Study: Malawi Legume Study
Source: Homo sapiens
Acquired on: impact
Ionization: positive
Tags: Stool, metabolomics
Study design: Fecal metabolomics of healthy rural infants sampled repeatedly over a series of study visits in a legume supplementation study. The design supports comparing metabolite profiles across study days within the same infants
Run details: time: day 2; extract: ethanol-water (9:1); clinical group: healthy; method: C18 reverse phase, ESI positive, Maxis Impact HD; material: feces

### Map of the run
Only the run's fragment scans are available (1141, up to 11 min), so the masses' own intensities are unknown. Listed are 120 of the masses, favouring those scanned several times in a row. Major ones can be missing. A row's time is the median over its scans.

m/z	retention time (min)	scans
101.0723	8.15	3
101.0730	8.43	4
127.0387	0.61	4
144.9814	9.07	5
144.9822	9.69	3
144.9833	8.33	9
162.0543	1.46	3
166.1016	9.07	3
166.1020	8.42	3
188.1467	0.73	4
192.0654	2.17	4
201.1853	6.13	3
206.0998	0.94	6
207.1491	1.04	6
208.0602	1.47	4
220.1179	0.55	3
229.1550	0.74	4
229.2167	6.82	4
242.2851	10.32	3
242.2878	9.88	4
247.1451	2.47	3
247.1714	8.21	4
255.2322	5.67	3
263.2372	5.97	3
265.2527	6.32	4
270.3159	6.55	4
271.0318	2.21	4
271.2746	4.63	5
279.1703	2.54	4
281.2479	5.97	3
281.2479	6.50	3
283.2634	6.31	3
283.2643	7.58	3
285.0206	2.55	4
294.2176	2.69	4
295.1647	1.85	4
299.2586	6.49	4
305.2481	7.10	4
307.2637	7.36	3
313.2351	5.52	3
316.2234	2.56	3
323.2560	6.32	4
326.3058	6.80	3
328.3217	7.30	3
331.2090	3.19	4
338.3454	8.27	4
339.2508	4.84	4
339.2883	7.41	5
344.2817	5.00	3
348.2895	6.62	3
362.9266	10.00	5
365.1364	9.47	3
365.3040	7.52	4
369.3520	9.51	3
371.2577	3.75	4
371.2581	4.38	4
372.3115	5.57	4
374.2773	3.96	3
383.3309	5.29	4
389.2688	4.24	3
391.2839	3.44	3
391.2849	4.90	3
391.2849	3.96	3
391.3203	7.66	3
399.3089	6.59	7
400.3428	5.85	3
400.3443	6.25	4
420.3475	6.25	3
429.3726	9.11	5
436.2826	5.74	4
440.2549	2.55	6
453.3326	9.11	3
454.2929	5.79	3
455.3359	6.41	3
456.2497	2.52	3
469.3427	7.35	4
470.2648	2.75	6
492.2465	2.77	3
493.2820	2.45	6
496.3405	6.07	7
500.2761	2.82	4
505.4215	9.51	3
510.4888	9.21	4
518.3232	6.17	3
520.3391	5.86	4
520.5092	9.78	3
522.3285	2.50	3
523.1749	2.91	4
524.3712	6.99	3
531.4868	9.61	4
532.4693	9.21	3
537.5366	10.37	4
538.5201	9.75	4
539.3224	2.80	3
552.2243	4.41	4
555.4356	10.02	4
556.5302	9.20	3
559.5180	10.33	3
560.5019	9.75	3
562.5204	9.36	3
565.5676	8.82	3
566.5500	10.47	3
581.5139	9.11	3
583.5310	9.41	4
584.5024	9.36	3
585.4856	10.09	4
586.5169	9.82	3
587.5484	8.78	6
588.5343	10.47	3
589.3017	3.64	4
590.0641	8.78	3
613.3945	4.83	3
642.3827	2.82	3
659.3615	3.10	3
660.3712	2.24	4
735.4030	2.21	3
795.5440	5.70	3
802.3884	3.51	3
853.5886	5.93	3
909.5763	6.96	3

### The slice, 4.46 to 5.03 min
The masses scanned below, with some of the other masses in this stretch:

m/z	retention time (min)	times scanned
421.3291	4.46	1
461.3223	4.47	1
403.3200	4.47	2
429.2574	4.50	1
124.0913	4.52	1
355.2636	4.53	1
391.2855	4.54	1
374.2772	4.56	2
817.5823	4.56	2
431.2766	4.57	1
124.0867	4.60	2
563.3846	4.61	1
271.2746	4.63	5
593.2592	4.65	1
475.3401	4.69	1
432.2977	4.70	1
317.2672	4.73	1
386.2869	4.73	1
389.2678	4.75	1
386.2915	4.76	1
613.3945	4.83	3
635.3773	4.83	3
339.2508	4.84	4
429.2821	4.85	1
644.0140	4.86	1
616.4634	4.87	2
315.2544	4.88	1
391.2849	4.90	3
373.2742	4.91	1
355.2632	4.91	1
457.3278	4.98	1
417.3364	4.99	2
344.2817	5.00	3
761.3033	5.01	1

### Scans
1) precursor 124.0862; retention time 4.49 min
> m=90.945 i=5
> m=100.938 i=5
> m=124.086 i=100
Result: Ion formula probably C6H10N3+. A better scan would help confirm this.

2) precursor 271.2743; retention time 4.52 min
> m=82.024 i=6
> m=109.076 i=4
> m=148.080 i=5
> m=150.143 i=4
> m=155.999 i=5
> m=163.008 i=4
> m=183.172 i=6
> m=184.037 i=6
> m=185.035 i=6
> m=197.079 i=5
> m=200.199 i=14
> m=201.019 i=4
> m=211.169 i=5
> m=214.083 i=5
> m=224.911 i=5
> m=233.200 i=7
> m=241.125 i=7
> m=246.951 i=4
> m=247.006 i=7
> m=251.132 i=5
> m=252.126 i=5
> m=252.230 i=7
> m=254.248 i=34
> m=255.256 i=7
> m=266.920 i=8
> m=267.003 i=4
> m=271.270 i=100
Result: Neutral losses: NH3 to 254.248. No confident formula. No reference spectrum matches.

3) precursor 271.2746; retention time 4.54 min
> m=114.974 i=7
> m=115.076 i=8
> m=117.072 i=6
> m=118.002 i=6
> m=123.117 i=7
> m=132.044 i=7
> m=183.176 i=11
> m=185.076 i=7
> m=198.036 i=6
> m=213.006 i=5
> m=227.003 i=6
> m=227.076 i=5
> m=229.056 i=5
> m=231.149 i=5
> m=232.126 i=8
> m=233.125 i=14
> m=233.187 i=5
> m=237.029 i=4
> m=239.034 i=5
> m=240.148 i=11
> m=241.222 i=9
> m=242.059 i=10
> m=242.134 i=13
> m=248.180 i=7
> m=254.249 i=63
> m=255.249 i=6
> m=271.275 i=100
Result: [M+H]+ of C16H34N2O; a weak lead is putrescine-C12:0, CCCCCCCCCCCC(=O)NCCCCN or something close to it.

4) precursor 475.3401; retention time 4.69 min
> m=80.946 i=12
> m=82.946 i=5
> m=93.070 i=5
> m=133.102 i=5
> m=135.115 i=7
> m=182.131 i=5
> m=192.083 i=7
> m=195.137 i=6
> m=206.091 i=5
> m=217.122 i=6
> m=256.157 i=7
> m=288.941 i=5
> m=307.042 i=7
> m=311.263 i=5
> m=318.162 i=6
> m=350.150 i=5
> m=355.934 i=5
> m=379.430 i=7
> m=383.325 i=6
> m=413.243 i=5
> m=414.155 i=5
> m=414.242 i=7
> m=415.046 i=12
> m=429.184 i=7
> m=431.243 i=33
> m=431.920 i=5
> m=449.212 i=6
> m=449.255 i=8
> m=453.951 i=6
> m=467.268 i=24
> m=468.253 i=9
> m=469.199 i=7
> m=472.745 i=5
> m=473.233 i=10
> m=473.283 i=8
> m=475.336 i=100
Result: Low-mass fragments fit 133.102 C10H13+, 93.070 C7H9+. No confident formula. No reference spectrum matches.

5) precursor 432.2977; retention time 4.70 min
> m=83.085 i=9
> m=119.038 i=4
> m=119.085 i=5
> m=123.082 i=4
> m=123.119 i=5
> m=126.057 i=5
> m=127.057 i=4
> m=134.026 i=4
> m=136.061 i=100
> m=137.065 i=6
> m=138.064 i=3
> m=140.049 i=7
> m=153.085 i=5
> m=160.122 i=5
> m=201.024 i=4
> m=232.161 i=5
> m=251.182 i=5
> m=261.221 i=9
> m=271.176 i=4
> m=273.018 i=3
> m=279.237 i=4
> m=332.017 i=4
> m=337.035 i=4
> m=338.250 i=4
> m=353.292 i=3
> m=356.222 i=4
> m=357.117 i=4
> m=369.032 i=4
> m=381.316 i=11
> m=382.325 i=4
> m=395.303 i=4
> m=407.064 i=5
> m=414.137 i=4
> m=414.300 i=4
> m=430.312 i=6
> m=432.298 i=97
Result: Ion C23H38N5O3+, likely [M+H]+ of C23H37N5O3; structure open. A better scan would help confirm this.
Ranked candidates for C23H37N5O3 [M+H]+: 0.10 O=C(O)CCCCCCCCCCCCCCCCC(=O)Nc1ncnc2nc[nH]c12 (in silico); 0.04 10-(6-aminopurin-9-yl)-8-oxooctadecanoic acid, CCCCCCCCC(CC(=O)CCCCCCC(=O)O)n1cnc2c(N)ncnc21; 0.86 not listed
Fragment ions: m/z 432.298 C23H38N5O3+ precursor; m/z 279.237 C12H31N4O3+; m/z 261.221 C18H29O+; m/z 140.049 C10H6N+; m/z 136.061 C5H6N5+; m/z 119.085 C9H11+; m/z 83.085 C6H11+

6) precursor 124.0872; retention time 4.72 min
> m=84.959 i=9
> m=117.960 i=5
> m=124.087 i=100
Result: Ion formula probably C6H10N3+. A better scan would help confirm this.

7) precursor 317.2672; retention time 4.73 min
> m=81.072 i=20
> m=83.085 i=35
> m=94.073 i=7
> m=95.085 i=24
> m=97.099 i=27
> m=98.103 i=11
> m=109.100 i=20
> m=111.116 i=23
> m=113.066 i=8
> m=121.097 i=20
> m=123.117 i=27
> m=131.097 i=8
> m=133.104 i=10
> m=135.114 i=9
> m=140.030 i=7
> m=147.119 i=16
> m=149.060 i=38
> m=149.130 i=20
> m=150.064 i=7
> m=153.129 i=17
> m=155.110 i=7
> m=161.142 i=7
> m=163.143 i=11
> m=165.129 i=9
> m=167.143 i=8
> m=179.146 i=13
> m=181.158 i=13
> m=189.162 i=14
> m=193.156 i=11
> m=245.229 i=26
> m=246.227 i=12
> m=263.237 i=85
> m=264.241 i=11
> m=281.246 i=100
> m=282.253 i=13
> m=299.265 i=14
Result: Ion C18H37O4+, likely [M+H]+ of C18H36O4; structure open.
Ranked candidates for C18H36O4 [M+H]+: 0.11 9,10-Dihydroxystearic acid, CCCCCCCCC(O)C(O)CCCCCCCC(=O)O; 0.08 10,13-dihydroxyoctadecanoic acid, CCCCCC(O)CCC(O)CCCCCCCCC(=O)O; 0.06 8,11-dihydroxyoctadecanoic acid, CCCCCCCC(O)CCC(O)CCCCCCC(=O)O; 0.06 10,12-dihydroxyoctadecanoic acid, CCCCCCC(O)CC(O)CCCCCCCCC(=O)O; 0.05 9,12-dihydroxy stearic acid, CCCCCCC(O)CCC(O)CCCCCCCC(=O)O; 0.64 not listed
Fragment ions: m/z 281.246 C18H33O2+ (loss of 2 H2O); m/z 263.237 C18H31O+ (loss of 3 H2O); m/z 167.143 C11H19O+; m/z 153.129 C10H17O+; m/z 123.117 C9H15+; m/z 111.116 C8H15+; m/z 109.100 C8H13+; m/z 95.085 C7H11+; m/z 83.085 C6H11+

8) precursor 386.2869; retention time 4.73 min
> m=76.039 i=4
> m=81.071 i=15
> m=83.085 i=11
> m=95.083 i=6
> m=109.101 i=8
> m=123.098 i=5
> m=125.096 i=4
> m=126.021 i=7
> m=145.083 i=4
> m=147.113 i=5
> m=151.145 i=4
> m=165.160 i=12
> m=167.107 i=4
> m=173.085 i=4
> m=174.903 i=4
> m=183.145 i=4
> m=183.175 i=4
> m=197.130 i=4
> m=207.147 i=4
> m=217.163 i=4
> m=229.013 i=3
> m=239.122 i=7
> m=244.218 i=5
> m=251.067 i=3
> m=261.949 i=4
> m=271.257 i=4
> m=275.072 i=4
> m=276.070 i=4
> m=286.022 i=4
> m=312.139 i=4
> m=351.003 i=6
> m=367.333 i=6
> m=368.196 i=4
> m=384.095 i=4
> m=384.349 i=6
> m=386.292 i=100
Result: Ion formula probably C21H40NO5+. A better scan would help confirm this.

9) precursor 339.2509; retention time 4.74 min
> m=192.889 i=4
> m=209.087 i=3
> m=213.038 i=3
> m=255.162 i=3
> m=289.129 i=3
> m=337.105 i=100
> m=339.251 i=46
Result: Ion formula probably C18H36NaO4+. A better scan would help confirm this. Some main peaks are unassigned, so the spectrum may be mixed.

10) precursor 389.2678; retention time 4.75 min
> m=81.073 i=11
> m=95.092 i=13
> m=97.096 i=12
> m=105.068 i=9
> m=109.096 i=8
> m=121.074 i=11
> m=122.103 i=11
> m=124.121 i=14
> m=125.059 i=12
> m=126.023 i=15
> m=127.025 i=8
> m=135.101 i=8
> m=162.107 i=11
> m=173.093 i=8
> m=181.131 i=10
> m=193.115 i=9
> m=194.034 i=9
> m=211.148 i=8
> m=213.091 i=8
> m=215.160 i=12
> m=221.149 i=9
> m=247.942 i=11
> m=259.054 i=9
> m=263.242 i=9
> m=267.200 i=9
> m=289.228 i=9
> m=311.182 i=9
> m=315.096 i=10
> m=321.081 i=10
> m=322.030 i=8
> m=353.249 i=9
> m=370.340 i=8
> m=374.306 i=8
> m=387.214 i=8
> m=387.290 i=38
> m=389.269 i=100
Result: Ion formula probably C24H37O4+. A better scan would help confirm this. Some main peaks are unassigned, so the spectrum may be mixed.

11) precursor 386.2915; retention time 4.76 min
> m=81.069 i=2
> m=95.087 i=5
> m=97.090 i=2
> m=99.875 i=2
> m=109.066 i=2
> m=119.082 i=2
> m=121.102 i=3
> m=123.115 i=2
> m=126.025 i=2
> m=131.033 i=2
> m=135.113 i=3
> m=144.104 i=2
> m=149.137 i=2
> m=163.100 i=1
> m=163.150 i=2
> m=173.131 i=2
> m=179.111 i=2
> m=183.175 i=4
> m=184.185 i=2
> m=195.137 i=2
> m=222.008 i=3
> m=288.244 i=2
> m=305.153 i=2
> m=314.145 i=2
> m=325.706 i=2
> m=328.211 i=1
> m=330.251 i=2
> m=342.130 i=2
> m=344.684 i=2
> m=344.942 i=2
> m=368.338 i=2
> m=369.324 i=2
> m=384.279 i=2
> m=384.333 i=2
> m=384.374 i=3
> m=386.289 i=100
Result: Ion formula probably C21H40NO5+.

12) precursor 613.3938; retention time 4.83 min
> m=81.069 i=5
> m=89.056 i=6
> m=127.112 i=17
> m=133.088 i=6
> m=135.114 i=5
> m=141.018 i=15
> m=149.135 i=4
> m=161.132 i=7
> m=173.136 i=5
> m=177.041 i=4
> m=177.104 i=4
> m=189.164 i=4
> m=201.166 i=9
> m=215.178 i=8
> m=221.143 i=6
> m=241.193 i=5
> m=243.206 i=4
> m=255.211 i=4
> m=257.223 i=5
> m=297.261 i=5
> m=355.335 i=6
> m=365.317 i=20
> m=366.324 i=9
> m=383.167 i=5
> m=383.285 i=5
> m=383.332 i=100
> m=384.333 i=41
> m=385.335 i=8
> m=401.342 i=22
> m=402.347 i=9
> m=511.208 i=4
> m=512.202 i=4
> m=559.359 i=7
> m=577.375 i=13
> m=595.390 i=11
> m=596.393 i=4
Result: [M+H]+ of C33H56O10; a weak lead is cholestane-3,7,12,25-tetrol-3-glucuronide, CC(CCCC(C)(C)O)C1CCC2C3C(O)CC4CC(OC5OC(C(=O)O)C(O)C(O)C5O)CCC4(C)C3CC(O)C12C or something close to it.
Ranked candidates for C33H56O10 [M+H]+: 0.20 cholestane-3,7,12,25-tetrol-3-glucuronide, CC(CCCC(C)(C)O)C1CCC2C3C(O)CC4CC(OC5OC(C(=O)O)C(O)C(O)C5O)CCC4(C)C3CC(O)C12C; 0.80 not listed
Fragment ions: m/z 577.375 C33H53O8+ (loss of 2 H2O); m/z 401.342 C27H45O2+; m/z 383.332 C27H43O+; m/z 355.335 C26H43+; m/z 201.166 C15H21+; m/z 161.132 C12H17+; m/z 141.018 C6H5O4+; m/z 127.112 C8H15O+; m/z 81.069 C6H9+

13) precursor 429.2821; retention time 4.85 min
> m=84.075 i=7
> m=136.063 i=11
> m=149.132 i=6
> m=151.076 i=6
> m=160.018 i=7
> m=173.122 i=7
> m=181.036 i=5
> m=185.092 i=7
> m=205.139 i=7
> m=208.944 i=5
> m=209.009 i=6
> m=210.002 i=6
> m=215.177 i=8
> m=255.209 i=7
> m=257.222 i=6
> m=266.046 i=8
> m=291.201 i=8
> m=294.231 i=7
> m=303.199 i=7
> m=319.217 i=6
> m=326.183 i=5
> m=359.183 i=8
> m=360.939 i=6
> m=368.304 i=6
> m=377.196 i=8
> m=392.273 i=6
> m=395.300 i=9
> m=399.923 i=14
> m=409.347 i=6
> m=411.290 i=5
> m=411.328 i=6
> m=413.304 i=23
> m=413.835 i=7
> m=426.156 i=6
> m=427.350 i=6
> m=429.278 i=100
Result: Low-mass fragments fit 149.132 C11H17+. No confident formula. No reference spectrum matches.

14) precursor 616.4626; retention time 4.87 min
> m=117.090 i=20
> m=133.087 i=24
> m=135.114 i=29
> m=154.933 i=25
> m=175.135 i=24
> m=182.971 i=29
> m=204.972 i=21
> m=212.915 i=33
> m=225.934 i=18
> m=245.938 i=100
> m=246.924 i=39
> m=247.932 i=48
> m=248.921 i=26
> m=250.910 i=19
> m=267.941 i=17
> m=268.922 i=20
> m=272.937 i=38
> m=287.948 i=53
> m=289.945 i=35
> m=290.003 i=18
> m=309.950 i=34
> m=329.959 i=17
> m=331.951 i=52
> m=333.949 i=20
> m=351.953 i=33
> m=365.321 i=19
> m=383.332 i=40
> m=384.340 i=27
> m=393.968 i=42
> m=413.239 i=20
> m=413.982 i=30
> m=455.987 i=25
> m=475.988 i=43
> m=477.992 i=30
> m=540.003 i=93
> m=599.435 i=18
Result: Ion formula C30H66NO11+; adduct and structure open. A better scan would help confirm this. Some main peaks are unassigned, so the spectrum may be mixed.

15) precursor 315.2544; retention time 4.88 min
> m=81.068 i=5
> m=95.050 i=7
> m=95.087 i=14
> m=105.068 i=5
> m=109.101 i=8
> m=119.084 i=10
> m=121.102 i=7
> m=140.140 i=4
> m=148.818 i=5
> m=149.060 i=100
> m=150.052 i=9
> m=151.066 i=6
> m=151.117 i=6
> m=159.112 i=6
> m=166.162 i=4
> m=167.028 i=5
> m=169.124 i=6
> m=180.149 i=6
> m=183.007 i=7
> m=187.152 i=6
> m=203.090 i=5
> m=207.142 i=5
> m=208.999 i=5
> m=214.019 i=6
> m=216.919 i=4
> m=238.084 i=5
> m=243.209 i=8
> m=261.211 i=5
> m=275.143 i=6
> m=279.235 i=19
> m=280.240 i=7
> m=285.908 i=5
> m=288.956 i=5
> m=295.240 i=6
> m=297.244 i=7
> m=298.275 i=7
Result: Ion formula probably C18H35O4+.

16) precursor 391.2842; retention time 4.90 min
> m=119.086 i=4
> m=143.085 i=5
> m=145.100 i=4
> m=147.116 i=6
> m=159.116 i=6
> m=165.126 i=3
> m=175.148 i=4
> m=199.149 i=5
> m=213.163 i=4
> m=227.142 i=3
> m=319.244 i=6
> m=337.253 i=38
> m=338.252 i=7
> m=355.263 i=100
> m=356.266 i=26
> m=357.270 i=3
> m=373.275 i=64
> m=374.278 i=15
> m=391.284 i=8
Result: Tentatively 12-Ketolithocholic acid, CC(CCC(=O)O)C1CCC2C3CCC4CC(O)CCC4(C)C3CC(=O)C12C (C24H38O4, [M+H]+).
Ranked candidates for C24H38O4 [M+H]+: 0.57 12-Ketolithocholic acid, CC(CCC(=O)O)C1CCC2C3CCC4CC(O)CCC4(C)C3CC(=O)C12C; 0.07 CC(CCC(=O)O)C1CCC2C3CCC4CCCCC4(C)C3C(=O)C(O)C12C; 0.04 3beta-Hydroxy-11-oxo-5beta-cholan-24-oic Acid, CC(CCC(=O)O)C1CCC2C3CCC4CC(O)CCC4(C)C3C(=O)CC12C; 0.04 3a,7k-chenodeoxy-cholic-acid, CC(CCC(=O)O)C1CCC2C3C(=O)CC4CC(O)CCC4(C)C3CCC12C; 0.04 7beta-Hydroxy-12-oxo-5beta-cholan-24-oic Acid, CC(CCC(=O)O)C1CCC2C3C(O)CC4CCCCC4(C)C3CC(=O)C12C; 0.24 not listed
Fragment ions: m/z 391.284 C24H39O4+ precursor; m/z 373.275 C24H37O3+ (loss of H2O); m/z 355.263 C24H35O2+ (loss of 2 H2O); m/z 337.253 C24H33O+ (loss of 3 H2O); m/z 319.244 C24H31+; m/z 199.149 C15H19+; m/z 147.116 C11H15+; m/z 145.100 C11H13+; m/z 143.085 C11H11+

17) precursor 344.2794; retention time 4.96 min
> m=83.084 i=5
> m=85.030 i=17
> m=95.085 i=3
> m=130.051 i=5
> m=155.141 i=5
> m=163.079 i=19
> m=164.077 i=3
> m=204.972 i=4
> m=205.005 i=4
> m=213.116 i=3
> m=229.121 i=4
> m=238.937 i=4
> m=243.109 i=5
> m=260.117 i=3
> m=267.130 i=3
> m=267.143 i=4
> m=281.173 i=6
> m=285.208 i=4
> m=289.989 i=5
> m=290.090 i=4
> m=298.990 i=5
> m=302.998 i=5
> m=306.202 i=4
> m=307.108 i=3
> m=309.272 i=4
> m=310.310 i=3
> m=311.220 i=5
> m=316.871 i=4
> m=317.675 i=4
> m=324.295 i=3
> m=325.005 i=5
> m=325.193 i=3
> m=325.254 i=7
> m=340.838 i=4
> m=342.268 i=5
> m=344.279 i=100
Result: Ion formula C19H38NO4+; adduct and structure open. A better scan would help confirm this.

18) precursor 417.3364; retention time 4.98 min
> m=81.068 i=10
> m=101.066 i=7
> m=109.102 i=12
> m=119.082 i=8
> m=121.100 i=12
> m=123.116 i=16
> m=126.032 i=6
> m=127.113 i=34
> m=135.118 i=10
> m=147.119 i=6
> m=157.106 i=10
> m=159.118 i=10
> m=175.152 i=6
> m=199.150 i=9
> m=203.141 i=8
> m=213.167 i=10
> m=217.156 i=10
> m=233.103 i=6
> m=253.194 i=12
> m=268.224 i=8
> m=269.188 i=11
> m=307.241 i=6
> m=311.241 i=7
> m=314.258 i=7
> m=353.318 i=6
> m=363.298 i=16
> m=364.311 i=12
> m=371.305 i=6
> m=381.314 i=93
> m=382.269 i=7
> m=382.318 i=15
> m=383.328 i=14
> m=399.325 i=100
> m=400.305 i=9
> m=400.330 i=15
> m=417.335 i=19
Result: Ion C27H45O3+, likely [M+H]+ of C27H44O3; structure open. Class: Steroids and steroid derivatives.
Ranked candidates for C27H44O3 [M+H]+: 0.18 epoxy-7alpha-hydroxycholesterol, CC(CCC1OC1(C)C)C1CCC2C3C(O)C=C4CC(O)CCC4(C)C3CCC12C; 0.09 CC(CCC(O)C(C)(C)O)C1CCC2C3=CC=C4CC(O)CCC4(C)C3CCC21C; 0.08 Secalciferol, C=C1CCC(O)CC1=CC=C1CCCC2(C)C1CCC2C(C)CCC(O)C(C)(C)O; 0.05 CC(C)C(=O)CCC(C)C1CCC2C3C(O)C=C4CC(O)CCC4(C)C3CCC12C; 0.04 CC(C)C(O)CCC(C)C1CCC2C3=CC=C4CC(O)CC(O)C4(C)C3CCC21C; 0.56 not listed
Fragment ions: m/z 417.335 C27H45O3+ precursor; m/z 399.325 C27H43O2+ (loss of H2O); m/z 381.314 C27H41O+ (loss of 2 H2O); m/z 353.318 C26H41+ (loss of CH2O2 + H2O); m/z 159.118 C12H15+; m/z 135.118 C10H15+; m/z 127.113 C8H15O+; m/z 123.116 C9H15+; m/z 109.102 C8H13+

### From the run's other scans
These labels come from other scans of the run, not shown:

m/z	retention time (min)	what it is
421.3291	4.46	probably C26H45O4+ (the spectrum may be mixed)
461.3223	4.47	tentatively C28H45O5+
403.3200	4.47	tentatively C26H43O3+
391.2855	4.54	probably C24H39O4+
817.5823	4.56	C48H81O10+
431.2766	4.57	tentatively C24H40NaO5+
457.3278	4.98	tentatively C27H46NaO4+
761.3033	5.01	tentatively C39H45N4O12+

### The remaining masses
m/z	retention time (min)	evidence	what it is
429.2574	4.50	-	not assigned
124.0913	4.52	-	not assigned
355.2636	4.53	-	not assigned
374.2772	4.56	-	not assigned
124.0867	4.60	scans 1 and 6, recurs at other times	tentatively C6H10N3+ (perhaps background, or a peak's tail)
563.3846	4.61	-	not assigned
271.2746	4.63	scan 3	tentatively putrescine-C12:0 or an isomer, C16H34N2O [M+H]+
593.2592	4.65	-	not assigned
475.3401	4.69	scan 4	not assigned
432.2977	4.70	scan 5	probably C23H37N5O3 [M+H]+
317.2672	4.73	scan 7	probably C18H36O4 [M+H]+
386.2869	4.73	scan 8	tentatively C21H40NO5+
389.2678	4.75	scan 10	tentatively C24H37O4+ (the spectrum may be mixed)
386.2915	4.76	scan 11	tentatively C21H40NO5+
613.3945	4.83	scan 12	tentatively cholestane-3,7,12,25-tetrol-3-glucuronide or an isomer, C33H56O10 [M+H]+
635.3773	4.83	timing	probably [M+Na]+ of the molecule that gives 613.3945 (tentatively cholestane-3,7,12,25-tetrol-3-glucuronide or an isomer)
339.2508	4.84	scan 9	tentatively C18H36NaO4+ (the spectrum may be mixed)
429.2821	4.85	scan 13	not assigned
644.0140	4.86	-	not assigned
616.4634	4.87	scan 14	probably C30H66NO11+ (the spectrum may be mixed)
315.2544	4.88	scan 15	tentatively C18H35O4+
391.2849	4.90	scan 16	tentatively 12-Ketolithocholic acid, C24H38O4 [M+H]+
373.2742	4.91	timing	probably [M+H-H2O]+ of the molecule that gives 391.2849 (tentatively 12-Ketolithocholic acid)
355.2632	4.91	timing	probably [M+H-2H2O]+ of the molecule that gives 391.2849 (tentatively 12-Ketolithocholic acid)
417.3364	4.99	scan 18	probably C27H44O3 [M+H]+
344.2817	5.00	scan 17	probably C19H38NO4+

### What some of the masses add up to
- At 4.83 min, 2 masses probably come from one molecule, tentatively cholestane-3,7,12,25-tetrol-3-glucuronide or an isomer (C33H56O10): 613.3945 [M+H]+ and 635.3773 [M+Na]+.
- At 4.90 min, 3 masses probably come from one molecule, tentatively 12-Ketolithocholic acid (C24H38O4): 391.2849 [M+H]+, 373.2742 [M+H-H2O]+ and 355.2632 [M+H-2H2O]+.